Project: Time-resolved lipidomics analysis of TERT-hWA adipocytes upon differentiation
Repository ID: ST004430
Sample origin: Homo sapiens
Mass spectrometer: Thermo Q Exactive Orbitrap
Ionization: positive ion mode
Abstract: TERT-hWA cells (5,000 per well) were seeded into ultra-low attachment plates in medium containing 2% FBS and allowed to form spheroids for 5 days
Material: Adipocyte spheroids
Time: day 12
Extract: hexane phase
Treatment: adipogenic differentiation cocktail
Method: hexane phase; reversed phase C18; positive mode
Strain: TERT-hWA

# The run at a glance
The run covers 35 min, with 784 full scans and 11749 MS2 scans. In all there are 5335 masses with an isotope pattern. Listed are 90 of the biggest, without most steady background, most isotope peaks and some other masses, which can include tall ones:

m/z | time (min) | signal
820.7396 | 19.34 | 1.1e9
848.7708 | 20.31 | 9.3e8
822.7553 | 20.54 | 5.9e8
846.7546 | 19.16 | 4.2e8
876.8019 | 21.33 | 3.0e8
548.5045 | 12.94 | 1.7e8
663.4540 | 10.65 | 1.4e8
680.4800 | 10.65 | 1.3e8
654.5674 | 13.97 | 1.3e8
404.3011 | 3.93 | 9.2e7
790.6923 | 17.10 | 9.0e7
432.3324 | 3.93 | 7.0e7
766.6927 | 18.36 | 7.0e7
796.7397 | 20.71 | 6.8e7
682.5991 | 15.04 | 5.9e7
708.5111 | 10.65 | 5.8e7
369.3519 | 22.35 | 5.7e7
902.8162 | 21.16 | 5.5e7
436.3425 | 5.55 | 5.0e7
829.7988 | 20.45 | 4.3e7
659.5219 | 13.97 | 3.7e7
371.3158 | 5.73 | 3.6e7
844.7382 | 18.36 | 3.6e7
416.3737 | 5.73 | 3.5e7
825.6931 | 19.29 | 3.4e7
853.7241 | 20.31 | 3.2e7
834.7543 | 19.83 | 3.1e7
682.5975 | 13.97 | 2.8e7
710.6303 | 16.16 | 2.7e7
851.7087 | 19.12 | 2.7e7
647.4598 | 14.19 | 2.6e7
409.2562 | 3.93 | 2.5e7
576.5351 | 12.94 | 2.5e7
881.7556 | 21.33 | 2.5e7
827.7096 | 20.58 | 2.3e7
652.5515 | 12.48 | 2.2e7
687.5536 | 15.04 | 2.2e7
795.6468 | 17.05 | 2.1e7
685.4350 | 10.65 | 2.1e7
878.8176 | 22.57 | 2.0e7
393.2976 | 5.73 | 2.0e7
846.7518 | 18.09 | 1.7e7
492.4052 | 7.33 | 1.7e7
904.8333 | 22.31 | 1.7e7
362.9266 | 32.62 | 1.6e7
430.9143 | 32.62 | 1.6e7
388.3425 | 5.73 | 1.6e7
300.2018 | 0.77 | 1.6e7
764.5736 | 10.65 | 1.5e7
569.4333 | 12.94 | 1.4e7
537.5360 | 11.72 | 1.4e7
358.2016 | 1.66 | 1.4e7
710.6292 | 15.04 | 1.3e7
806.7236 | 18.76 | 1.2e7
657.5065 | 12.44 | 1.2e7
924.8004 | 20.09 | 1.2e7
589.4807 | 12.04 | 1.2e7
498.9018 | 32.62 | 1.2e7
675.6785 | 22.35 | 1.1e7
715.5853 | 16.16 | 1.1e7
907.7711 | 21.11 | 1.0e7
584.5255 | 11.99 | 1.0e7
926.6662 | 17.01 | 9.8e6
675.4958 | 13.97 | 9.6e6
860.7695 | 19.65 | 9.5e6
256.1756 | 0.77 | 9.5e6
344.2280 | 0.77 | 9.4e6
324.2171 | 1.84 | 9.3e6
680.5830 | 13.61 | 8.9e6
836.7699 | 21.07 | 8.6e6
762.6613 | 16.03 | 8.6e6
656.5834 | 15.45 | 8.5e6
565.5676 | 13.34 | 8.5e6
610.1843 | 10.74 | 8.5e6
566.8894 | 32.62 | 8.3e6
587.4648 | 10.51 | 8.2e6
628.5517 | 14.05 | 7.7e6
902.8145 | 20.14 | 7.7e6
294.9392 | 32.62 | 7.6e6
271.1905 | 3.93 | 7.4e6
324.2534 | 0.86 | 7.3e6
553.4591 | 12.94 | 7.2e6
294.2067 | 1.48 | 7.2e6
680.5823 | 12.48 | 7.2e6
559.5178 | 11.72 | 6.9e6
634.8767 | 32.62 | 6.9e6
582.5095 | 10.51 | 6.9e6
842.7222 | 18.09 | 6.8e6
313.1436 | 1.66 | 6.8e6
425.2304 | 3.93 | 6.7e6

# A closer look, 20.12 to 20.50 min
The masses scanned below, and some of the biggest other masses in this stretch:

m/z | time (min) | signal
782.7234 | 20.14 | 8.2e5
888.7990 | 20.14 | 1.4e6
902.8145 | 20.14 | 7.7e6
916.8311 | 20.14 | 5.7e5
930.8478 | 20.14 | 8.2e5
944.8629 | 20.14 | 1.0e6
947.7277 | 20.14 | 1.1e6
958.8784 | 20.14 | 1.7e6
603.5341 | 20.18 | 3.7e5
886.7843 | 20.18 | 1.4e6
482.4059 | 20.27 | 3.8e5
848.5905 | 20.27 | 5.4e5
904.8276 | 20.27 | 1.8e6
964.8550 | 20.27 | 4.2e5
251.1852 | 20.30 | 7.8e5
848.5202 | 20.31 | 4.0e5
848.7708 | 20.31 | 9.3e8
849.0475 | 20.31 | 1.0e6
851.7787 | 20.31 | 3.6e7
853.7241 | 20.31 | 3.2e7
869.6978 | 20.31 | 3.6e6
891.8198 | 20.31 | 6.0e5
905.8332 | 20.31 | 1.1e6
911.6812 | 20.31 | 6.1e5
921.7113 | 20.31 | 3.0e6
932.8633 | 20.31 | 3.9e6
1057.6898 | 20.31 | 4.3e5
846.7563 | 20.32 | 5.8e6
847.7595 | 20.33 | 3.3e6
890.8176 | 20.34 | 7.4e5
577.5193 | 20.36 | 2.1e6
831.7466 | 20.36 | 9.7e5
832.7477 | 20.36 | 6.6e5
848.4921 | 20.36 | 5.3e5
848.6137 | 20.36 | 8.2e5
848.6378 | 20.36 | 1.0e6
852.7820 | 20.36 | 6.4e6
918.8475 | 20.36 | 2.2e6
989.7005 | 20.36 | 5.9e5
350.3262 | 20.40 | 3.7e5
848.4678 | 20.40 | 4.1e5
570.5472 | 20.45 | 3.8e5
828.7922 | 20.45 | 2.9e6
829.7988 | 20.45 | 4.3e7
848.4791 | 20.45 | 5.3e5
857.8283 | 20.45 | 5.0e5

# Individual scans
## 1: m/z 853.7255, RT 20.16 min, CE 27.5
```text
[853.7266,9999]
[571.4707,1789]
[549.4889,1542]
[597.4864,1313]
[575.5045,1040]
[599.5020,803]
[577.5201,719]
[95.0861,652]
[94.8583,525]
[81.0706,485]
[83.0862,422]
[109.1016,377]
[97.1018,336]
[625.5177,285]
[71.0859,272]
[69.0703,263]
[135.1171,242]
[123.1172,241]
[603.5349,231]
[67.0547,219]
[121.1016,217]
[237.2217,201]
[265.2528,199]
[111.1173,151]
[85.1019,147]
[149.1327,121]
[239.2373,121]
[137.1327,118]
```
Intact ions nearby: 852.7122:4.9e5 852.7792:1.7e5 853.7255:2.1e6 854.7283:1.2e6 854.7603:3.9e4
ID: Ion C53H98NaO6+, likely [M+Na]+ of C53H98O6; structure open. Confidence 0.96.
Peak formulas, by exact mass:
- m/z 67.0547 C5H7+
- m/z 69.0703 C5H9+
- m/z 71.0859 C5H11+
- m/z 81.0706 C6H9+
- m/z 83.0862 C6H11+
- m/z 85.1019 C6H13+
- m/z 95.0861 C7H11+
- m/z 97.1018 C7H13+
- m/z 109.1016 C8H13+
- m/z 111.1173 C8H15+
- m/z 121.1016 C9H13+
- m/z 123.1172 C9H15+
- m/z 135.1171 C10H15+
- m/z 137.1327 C10H17+
- m/z 149.1327 C11H17+
- m/z 237.2217 C16H29O+
- m/z 239.2373 C16H31O+
- m/z 265.2528 C18H33O+
- m/z 571.4707 C35H64NaO4+
- m/z 597.4864 C37H66NaO4+
- m/z 599.5020 C37H68NaO4+
- m/z 625.5177 C39H70NaO4+
- m/z 853.7266 C53H98NaO6+ (precursor)

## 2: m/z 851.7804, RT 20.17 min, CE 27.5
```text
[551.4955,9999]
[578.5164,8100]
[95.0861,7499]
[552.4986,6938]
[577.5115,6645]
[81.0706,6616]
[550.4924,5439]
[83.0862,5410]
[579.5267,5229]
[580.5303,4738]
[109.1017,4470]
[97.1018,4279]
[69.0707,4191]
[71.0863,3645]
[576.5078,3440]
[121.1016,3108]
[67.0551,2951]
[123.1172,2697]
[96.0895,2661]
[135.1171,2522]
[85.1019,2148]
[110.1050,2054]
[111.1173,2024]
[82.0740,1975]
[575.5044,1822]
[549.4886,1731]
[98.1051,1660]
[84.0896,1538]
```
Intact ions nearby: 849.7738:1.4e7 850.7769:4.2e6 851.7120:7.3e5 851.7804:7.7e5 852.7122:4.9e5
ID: Ion formula C52H103N2O6+; adduct and structure open. This ion alone may not settle the call. Confidence 0.95.
Peak formulas, by exact mass:
- m/z 67.0551 C5H7+
- m/z 69.0707 C5H9+
- m/z 71.0863 C5H11+
- m/z 81.0706 C6H9+
- m/z 83.0862 C6H11+
- m/z 85.1019 C6H13+
- m/z 95.0861 C7H11+
- m/z 97.1018 C7H13+
- m/z 109.1017 C8H13+
- m/z 111.1173 C8H15+
- m/z 121.1016 C9H13+
- m/z 123.1172 C9H15+
- m/z 135.1171 C10H15+
- m/z 575.5044 C32H67N2O6+
- m/z 577.5115 C36H67NO4+•
- m/z 578.5164 C36H68NO4+
- m/z 580.5303 C36H70NO4+

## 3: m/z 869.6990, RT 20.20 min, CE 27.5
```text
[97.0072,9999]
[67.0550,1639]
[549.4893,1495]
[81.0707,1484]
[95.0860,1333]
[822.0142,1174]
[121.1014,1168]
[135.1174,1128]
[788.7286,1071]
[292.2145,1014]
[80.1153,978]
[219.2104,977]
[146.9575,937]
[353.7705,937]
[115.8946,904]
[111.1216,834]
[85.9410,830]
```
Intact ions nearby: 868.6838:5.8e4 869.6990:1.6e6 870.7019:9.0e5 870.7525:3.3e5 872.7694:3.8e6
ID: Appears at about the same time as scan 1, and together they fit one molecule, C53H98O6, as [M+Na]+ there and [M+K]+ here. So this ion is probably C53H98KO6+.

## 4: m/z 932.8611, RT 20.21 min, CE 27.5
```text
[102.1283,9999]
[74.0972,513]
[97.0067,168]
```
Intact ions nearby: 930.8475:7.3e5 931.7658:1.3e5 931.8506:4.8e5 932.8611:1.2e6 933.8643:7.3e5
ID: Tentative composition C59H114NO6+. This scan alone may not settle the call. Confidence 0.79.

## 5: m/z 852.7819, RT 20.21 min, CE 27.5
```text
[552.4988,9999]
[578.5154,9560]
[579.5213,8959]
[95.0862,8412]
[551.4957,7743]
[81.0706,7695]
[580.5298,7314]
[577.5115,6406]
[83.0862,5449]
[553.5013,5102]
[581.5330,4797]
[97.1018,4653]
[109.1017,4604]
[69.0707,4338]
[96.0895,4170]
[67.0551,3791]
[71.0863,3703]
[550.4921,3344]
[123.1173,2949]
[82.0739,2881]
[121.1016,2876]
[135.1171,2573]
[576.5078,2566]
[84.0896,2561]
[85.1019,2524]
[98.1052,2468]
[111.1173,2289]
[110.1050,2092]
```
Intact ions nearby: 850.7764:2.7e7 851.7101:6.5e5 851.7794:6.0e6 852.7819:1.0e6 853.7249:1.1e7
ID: Low-mass fragments fit 135.1171 C10H15+, 123.1173 C9H15+, 121.1016 C9H13+, 111.1173 C8H15+, 109.1017 C8H13+, 97.1018 C7H13+, 95.0862 C7H11+, 85.1019 C6H13+, 83.0862 C6H11+, 81.0706 C6H9+, 71.0863 C5H11+, 69.0707 C5H9+, 67.0551 C5H7+.

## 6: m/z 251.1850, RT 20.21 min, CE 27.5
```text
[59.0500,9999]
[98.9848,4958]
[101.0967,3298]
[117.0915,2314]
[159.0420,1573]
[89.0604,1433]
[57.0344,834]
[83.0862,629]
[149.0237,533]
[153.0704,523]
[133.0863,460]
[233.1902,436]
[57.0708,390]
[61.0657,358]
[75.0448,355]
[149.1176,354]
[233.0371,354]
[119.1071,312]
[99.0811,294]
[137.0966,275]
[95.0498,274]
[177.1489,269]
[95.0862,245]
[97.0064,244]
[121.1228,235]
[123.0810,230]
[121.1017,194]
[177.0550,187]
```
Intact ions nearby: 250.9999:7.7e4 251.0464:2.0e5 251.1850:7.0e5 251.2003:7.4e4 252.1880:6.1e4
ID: Ion C12H27O5+, likely [M+H]+ of C12H26O5; structure open. Confidence 0.98. Likely class: Organooxygen compounds.
Candidates for C12H26O5 [M+H]+, with the chance of each:
- Tetrapropylene glycol, CC(O)COC(C)COC(C)COC(C)CO 0.31
- 1-[2-[2-(2-hydroxypropoxy)propoxy]propoxy]propan-2-ol, CC(O)COCC(C)OCC(C)OCC(C)O 0.06
- 3-[3-[3-(3-hydroxypropoxy)propoxy]propoxy]propan-1-ol, OCCCOCCCOCCCOCCCO 0.05
- CC(O)COC(C)COCC(C)OCC(C)O 0.03
- other 0.55
Peak formulas, by exact mass:
- m/z 57.0344 C3H5O+
- m/z 59.0500 C3H7O+
- m/z 83.0862 C6H11+
- m/z 89.0604 C4H9O2+
- m/z 101.0967 C6H13O+
- m/z 117.0915 C6H13O2+
- m/z 133.0863 C6H13O3+

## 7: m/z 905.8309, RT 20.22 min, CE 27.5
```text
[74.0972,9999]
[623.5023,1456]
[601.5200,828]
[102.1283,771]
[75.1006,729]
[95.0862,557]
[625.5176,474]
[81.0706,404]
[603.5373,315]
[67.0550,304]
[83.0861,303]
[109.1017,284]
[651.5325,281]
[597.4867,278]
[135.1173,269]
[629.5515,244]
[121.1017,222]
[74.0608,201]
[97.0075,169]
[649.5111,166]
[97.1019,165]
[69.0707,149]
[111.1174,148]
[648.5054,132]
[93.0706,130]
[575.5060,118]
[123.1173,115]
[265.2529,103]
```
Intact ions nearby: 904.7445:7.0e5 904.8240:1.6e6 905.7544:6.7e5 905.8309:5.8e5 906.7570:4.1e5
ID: Tentative composition C56H109N2O6+. This ion alone may not settle the call. Confidence 0.68. The spectrum may be mixed.
Peak formulas, by exact mass:
- m/z 74.0972 C4H12N+
- m/z 81.0706 C6H9+
- m/z 95.0862 C7H11+
- m/z 102.1283 C6H16N+
- m/z 601.5200 C34H69N2O6+
- m/z 623.5023 C36H67N2O6+
- m/z 625.5176 C36H69N2O6+

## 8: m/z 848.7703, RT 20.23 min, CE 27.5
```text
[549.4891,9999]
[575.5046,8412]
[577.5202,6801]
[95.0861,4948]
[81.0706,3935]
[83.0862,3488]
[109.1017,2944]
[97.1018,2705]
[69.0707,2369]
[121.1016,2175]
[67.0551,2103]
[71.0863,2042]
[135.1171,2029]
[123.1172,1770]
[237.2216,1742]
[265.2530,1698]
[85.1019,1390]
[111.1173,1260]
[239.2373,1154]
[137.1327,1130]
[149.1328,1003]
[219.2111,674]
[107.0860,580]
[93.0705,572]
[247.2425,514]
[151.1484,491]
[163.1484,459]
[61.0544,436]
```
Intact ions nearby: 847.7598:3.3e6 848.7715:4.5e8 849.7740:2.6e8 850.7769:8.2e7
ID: Comes out with scan 1, and the two masses fit one molecule, C53H98O6, as [M+Na]+ there and [M+NH4]+ here. [M+NH4]+ of TG 50:2, C53H98O6 (rule-based lipid annotation).
Peak formulas, by exact mass:
- m/z 67.0551 C5H7+
- m/z 69.0707 C5H9+
- m/z 71.0863 C5H11+
- m/z 81.0706 C6H9+
- m/z 83.0862 C6H11+
- m/z 85.1019 C6H13+
- m/z 93.0705 C7H9+
- m/z 95.0861 C7H11+
- m/z 97.1018 C7H13+
- m/z 107.0860 C8H11+
- m/z 109.1017 C8H13+
- m/z 111.1173 C8H15+
- m/z 121.1016 C9H13+
- m/z 123.1172 C9H15+
- m/z 135.1171 C10H15+
- m/z 137.1327 C10H17+
- m/z 149.1328 C11H17+
- m/z 151.1484 C11H19+
- m/z 163.1484 C12H19+
- m/z 219.2111 C16H27+
- m/z 237.2216 C16H29O+
- m/z 239.2373 C16H31O+
- m/z 247.2425 C18H31+
- m/z 265.2530 C18H33O+
- m/z 549.4891 C35H65O4+
- m/z 575.5046 C37H67O4+
- m/z 577.5202 C37H69O4+

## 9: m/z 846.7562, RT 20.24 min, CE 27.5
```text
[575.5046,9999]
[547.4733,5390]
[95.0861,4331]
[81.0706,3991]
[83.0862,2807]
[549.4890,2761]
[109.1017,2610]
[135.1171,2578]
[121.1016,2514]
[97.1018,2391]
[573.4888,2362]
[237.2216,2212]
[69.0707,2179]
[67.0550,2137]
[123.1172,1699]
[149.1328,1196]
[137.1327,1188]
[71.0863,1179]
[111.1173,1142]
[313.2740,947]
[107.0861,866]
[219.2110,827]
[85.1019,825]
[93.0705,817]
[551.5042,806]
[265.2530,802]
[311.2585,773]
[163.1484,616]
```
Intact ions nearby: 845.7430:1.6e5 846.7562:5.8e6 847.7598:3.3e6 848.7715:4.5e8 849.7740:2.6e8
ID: triacylglycerol; TG 50:3; C53H96O6; [M+NH4]+.
Peak formulas, by exact mass:
- m/z 67.0550 C5H7+
- m/z 69.0707 C5H9+
- m/z 71.0863 C5H11+
- m/z 81.0706 C6H9+
- m/z 83.0862 C6H11+
- m/z 85.1019 C6H13+
- m/z 93.0705 C7H9+
- m/z 95.0861 C7H11+
- m/z 97.1018 C7H13+
- m/z 107.0861 C8H11+
- m/z 109.1017 C8H13+
- m/z 111.1173 C8H15+
- m/z 121.1016 C9H13+
- m/z 123.1172 C9H15+
- m/z 135.1171 C10H15+
- m/z 137.1327 C10H17+
- m/z 149.1328 C11H17+
- m/z 163.1484 C12H19+
- m/z 219.2110 C16H27+
- m/z 237.2216 C16H29O+
- m/z 265.2530 C18H33O+
- m/z 311.2585 C19H35O3+
- m/z 313.2740 C19H37O3+
- m/z 547.4733 C35H63O4+
- m/z 549.4890 C35H65O4+
- m/z 551.5042 C35H67O4+
- m/z 573.4888 C37H65O4+
- m/z 575.5046 C37H67O4+

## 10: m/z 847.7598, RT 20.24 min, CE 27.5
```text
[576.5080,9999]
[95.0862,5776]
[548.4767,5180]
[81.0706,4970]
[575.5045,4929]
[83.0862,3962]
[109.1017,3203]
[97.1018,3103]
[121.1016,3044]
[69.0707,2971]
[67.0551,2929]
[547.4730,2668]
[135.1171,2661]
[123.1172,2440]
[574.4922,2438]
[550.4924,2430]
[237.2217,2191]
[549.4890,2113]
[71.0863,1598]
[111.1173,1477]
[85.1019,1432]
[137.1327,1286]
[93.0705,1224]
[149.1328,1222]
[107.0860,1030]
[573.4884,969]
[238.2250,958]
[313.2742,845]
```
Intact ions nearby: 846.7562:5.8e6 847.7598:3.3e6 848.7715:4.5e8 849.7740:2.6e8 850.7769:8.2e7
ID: Ion formula C53H100NO6+; adduct and structure open. The selected precursor is its M+1 isotope peak. Confidence 0.98.

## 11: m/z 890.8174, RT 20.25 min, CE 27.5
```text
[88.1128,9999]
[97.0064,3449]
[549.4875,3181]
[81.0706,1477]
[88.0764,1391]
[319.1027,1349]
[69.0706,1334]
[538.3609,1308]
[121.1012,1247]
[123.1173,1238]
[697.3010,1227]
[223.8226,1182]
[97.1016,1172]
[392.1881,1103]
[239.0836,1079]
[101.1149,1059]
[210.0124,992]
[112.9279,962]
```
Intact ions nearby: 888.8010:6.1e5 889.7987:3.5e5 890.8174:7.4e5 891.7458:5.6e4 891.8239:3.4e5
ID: Ion formula C56H108NO6+; adduct and structure open. Confidence 0.93.
Peak formulas, by exact mass:
- m/z 69.0706 C5H9+
- m/z 81.0706 C6H9+
- m/z 97.1016 C7H13+
- m/z 121.1012 C9H13+
- m/z 123.1173 C9H15+

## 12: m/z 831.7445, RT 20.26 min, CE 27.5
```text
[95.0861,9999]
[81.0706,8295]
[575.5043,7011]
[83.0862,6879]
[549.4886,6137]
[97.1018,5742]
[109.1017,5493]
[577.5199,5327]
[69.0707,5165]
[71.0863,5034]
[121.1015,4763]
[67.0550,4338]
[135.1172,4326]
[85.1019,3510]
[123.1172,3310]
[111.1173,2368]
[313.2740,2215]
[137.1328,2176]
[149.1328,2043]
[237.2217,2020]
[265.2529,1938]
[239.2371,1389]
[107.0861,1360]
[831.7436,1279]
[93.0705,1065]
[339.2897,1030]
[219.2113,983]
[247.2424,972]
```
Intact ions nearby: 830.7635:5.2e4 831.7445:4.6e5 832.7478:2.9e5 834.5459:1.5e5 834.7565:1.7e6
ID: Comes out with scan 8, and the two masses fit one molecule, C53H98O6, as [M+NH4]+ there and [M+H]+ here. So this ion is probably C53H99O6+.
Peak formulas, by exact mass:
- m/z 67.0550 C5H7+
- m/z 69.0707 C5H9+
- m/z 71.0863 C5H11+
- m/z 81.0706 C6H9+
- m/z 83.0862 C6H11+
- m/z 85.1019 C6H13+
- m/z 93.0705 C7H9+
- m/z 95.0861 C7H11+
- m/z 97.1018 C7H13+
- m/z 107.0861 C8H11+
- m/z 109.1017 C8H13+
- m/z 111.1173 C8H15+
- m/z 121.1015 C9H13+
- m/z 123.1172 C9H15+
- m/z 135.1172 C10H15+
- m/z 137.1328 C10H17+
- m/z 149.1328 C11H17+
- m/z 219.2113 C16H27+
- m/z 237.2217 C16H29O+
- m/z 239.2371 C16H31O+
- m/z 247.2424 C18H31+
- m/z 265.2529 C18H33O+
- m/z 313.2740 C19H37O3+
- m/z 339.2897 C21H39O3+
- m/z 549.4886 C35H65O4+
- m/z 575.5043 C37H67O4+
- m/z 577.5199 C37H69O4+
- m/z 831.7436 C53H99O6+ (precursor)

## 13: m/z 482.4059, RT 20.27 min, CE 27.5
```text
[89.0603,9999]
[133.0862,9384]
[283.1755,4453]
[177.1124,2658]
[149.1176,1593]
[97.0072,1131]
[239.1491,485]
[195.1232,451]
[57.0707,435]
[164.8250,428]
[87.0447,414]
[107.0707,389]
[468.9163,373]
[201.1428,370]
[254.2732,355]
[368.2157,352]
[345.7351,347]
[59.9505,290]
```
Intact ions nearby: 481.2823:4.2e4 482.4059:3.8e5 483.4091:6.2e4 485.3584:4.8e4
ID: Ion C25H56NO7+, likely [M+NH4]+ of C25H52O7; structure open. Confidence 0.89.
Candidates for C25H52O7 [M+NH4]+, with the chance of each:
- CCCCCCCCCCCCCOCCOCCOCCOCCOCCOCCO 0.27
- CCCCCCCCCCCC(C)OCCOCCOCCOCCOCCOCCO (in silico) 0.08
- other 0.65
Peak formulas, by exact mass:
- m/z 57.0707 C4H9+
- m/z 87.0447 C4H7O2+
- m/z 149.1176 C7H17O3+
- m/z 195.1232 C8H19O5+
- m/z 239.1491 C10H23O6+
- m/z 283.1755 C12H27O7+

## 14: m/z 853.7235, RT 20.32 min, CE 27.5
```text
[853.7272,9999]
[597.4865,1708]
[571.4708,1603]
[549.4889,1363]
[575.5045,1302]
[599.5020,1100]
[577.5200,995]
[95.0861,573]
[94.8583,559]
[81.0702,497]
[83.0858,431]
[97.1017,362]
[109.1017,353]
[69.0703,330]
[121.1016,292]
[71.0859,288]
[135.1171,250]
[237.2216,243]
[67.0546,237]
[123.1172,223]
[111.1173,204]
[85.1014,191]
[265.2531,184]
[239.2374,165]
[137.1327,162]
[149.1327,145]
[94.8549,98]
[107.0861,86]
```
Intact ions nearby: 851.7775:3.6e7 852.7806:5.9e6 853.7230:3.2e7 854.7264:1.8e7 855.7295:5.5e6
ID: Elutes with scan 8, and the two masses fit one molecule, C53H98O6, as [M+NH4]+ there and [M+Na]+ here. That would make the ion C53H98NaO6+.
Peak formulas, by exact mass:
- m/z 67.0546 C5H7+
- m/z 69.0703 C5H9+
- m/z 71.0859 C5H11+
- m/z 81.0702 C6H9+
- m/z 83.0858 C6H11+
- m/z 85.1014 C6H13+
- m/z 95.0861 C7H11+
- m/z 97.1017 C7H13+
- m/z 107.0861 C8H11+
- m/z 109.1017 C8H13+
- m/z 111.1173 C8H15+
- m/z 121.1016 C9H13+
- m/z 123.1172 C9H15+
- m/z 135.1171 C10H15+
- m/z 137.1327 C10H17+
- m/z 149.1327 C11H17+
- m/z 237.2216 C16H29O+
- m/z 239.2374 C16H31O+
- m/z 265.2531 C18H33O+
- m/z 571.4708 C35H64NaO4+
- m/z 597.4865 C37H66NaO4+
- m/z 599.5020 C37H68NaO4+
- m/z 853.7272 C53H98NaO6+ (precursor)

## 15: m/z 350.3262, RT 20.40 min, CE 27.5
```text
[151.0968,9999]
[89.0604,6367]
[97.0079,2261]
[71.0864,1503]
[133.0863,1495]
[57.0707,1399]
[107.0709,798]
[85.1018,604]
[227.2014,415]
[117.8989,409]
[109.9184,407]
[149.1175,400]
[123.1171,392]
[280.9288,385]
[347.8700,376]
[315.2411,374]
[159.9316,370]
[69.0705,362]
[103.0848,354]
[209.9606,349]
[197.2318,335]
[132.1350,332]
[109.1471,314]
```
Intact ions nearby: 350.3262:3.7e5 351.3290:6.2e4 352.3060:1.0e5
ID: Ion C19H44NO4+, likely [M+NH4]+ of C19H40O4; structure open. Confidence 0.90.
Candidates for C19H40O4 [M+NH4]+, with the chance of each:
- 2-[2-(2-tridecoxyethoxy)ethoxy]ethanol, CCCCCCCCCCCCCOCCOCCOCCO 0.49
- 2-[2-(2-tridecan-2-yloxyethoxy)ethoxy]ethanol, CCCCCCCCCCCC(C)OCCOCCOCCO 0.05
- other 0.46
Peak formulas, by exact mass:
- m/z 57.0707 C4H9+
- m/z 71.0864 C5H11+
- m/z 85.1018 C6H13+
- m/z 107.0709 C4H11O3+
- m/z 151.0968 C6H15O4+

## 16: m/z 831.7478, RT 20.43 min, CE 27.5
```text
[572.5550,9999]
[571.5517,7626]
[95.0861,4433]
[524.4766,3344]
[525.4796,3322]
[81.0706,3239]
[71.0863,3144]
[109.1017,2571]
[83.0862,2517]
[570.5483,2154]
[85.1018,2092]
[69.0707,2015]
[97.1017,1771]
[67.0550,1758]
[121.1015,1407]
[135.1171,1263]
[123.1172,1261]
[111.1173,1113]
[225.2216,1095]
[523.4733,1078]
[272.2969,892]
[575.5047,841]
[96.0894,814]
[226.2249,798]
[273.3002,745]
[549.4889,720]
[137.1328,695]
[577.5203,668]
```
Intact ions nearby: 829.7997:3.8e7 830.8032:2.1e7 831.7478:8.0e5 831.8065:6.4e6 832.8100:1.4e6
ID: Elutes with scan 8, and the two masses fit one molecule, C53H98O6, as [M+NH4]+ there and [M+H]+ here. The ion is then C53H99O6+.
Peak formulas, by exact mass:
- m/z 67.0550 C5H7+
- m/z 69.0707 C5H9+
- m/z 71.0863 C5H11+
- m/z 81.0706 C6H9+
- m/z 83.0862 C6H11+
- m/z 85.1018 C6H13+
- m/z 95.0861 C7H11+
- m/z 97.1017 C7H13+
- m/z 109.1017 C8H13+
- m/z 111.1173 C8H15+
- m/z 121.1015 C9H13+
- m/z 123.1172 C9H15+
- m/z 135.1171 C10H15+
- m/z 137.1328 C10H17+
- m/z 225.2216 C15H29O+
- m/z 523.4733 C33H63O4+
- m/z 549.4889 C35H65O4+
- m/z 572.5550 C39H72O2+•
- m/z 575.5047 C37H67O4+
- m/z 577.5203 C37H69O4+

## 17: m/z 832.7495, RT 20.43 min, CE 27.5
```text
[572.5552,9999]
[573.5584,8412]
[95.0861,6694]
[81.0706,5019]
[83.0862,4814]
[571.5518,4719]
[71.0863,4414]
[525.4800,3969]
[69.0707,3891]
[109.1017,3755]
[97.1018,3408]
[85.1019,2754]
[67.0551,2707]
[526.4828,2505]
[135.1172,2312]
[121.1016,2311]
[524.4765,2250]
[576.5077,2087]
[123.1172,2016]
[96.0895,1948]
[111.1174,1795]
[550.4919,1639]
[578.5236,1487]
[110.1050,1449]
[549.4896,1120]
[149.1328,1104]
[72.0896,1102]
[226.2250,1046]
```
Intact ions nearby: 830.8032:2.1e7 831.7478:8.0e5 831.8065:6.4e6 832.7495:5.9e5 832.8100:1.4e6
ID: Tentative composition C53H99O6+. The spectrum may be mixed.

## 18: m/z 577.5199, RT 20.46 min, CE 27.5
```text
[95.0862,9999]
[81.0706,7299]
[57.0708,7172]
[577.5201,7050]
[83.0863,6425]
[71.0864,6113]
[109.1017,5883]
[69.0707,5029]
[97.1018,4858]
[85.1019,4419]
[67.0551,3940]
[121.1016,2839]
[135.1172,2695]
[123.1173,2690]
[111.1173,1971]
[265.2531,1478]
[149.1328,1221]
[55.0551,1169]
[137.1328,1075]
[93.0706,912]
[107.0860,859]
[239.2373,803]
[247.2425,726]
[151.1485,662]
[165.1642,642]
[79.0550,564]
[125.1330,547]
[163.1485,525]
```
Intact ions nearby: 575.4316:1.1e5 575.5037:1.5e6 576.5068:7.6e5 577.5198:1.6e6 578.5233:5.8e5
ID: This mass peaks at the same time as that of scan 8, whose fragments include this mass, so it may be a piece broken off in the ion source. Without that clue: Ion formula C37H69O4+; adduct and structure open. Confidence 1.00.
Peak formulas, by exact mass:
- m/z 55.0551 C4H7+
- m/z 57.0708 C4H9+
- m/z 67.0551 C5H7+
- m/z 69.0707 C5H9+
- m/z 71.0864 C5H11+
- m/z 79.0550 C6H7+
- m/z 81.0706 C6H9+
- m/z 83.0863 C6H11+
- m/z 85.1019 C6H13+
- m/z 93.0706 C7H9+
- m/z 95.0862 C7H11+
- m/z 97.1018 C7H13+
- m/z 107.0860 C8H11+
- m/z 109.1017 C8H13+
- m/z 111.1173 C8H15+
- m/z 121.1016 C9H13+
- m/z 123.1173 C9H15+
- m/z 125.1330 C9H17+
- m/z 135.1172 C10H15+
- m/z 137.1328 C10H17+
- m/z 149.1328 C11H17+
- m/z 151.1485 C11H19+
- m/z 163.1485 C12H19+
- m/z 165.1642 C12H21+
- m/z 239.2373 C16H31O+
- m/z 247.2425 C18H31+
- m/z 265.2531 C18H33O+
- m/z 577.5201 C37H69O4+ (precursor)

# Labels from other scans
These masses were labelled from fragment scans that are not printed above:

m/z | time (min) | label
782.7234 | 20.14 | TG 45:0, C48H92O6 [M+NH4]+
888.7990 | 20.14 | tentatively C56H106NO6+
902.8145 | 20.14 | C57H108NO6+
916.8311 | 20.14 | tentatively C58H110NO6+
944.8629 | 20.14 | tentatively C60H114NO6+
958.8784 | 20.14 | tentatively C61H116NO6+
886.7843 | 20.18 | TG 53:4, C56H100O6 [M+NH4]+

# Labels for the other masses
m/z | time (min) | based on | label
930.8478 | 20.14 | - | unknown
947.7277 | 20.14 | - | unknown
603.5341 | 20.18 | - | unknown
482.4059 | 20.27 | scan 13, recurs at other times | probably C25H52O7 [M+NH4]+ (perhaps background, or a peak's tail)
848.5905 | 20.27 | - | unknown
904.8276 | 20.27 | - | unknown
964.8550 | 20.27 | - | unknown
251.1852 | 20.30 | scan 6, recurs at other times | probably C12H26O5 [M+H]+ (perhaps background, or a peak's tail)
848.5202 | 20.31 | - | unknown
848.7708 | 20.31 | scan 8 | TG 50:2, C53H98O6 [M+NH4]+
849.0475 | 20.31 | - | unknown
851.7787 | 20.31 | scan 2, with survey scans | probably an isotope peak of 848.7708, and not the ion that its scan alone suggests
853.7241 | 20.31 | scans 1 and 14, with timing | probably [M+Na]+ of the molecule that gives 848.7708 (TG 50:2)
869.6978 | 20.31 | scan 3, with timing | probably [M+K]+ of the molecule that gives 848.7708 (TG 50:2)
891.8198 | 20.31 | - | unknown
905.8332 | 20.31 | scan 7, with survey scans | probably an isotope peak of 904.8276, and not the ion that its scan alone suggests
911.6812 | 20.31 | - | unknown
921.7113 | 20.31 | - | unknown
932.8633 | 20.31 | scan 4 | tentatively C59H114NO6+
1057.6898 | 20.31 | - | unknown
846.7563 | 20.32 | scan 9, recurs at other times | TG 50:3, C53H96O6 [M+NH4]+ (perhaps background, or a peak's tail)
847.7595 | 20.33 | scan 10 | perhaps an isotope peak of C53H100NO6+
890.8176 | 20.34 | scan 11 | C56H108NO6+
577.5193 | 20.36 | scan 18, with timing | C37H69O4+, probably an in-source fragment of the molecule that gives 848.7708 (TG 50:2)
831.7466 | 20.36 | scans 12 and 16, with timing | probably [M+H]+ of the molecule that gives 848.7708 (TG 50:2)
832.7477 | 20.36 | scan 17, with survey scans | probably an isotope peak of 831.7466
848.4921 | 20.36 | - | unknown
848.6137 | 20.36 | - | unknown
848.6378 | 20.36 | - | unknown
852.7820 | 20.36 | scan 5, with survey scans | probably an isotope peak of 848.7708
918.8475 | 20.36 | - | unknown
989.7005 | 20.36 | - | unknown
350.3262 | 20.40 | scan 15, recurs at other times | probably C19H40O4 [M+NH4]+ (perhaps background, or a peak's tail)
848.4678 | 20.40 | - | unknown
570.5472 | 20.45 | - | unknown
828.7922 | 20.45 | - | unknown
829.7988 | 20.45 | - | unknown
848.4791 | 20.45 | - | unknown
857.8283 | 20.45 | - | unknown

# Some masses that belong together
- At 20.31 min, 5 masses probably come from one molecule, TG 50:2 (C53H98O6): 848.7708 [M+NH4]+, 831.7466 [M+H]+, 853.7241 [M+Na]+, 869.6978 [M+K]+ and 577.5193 fragment.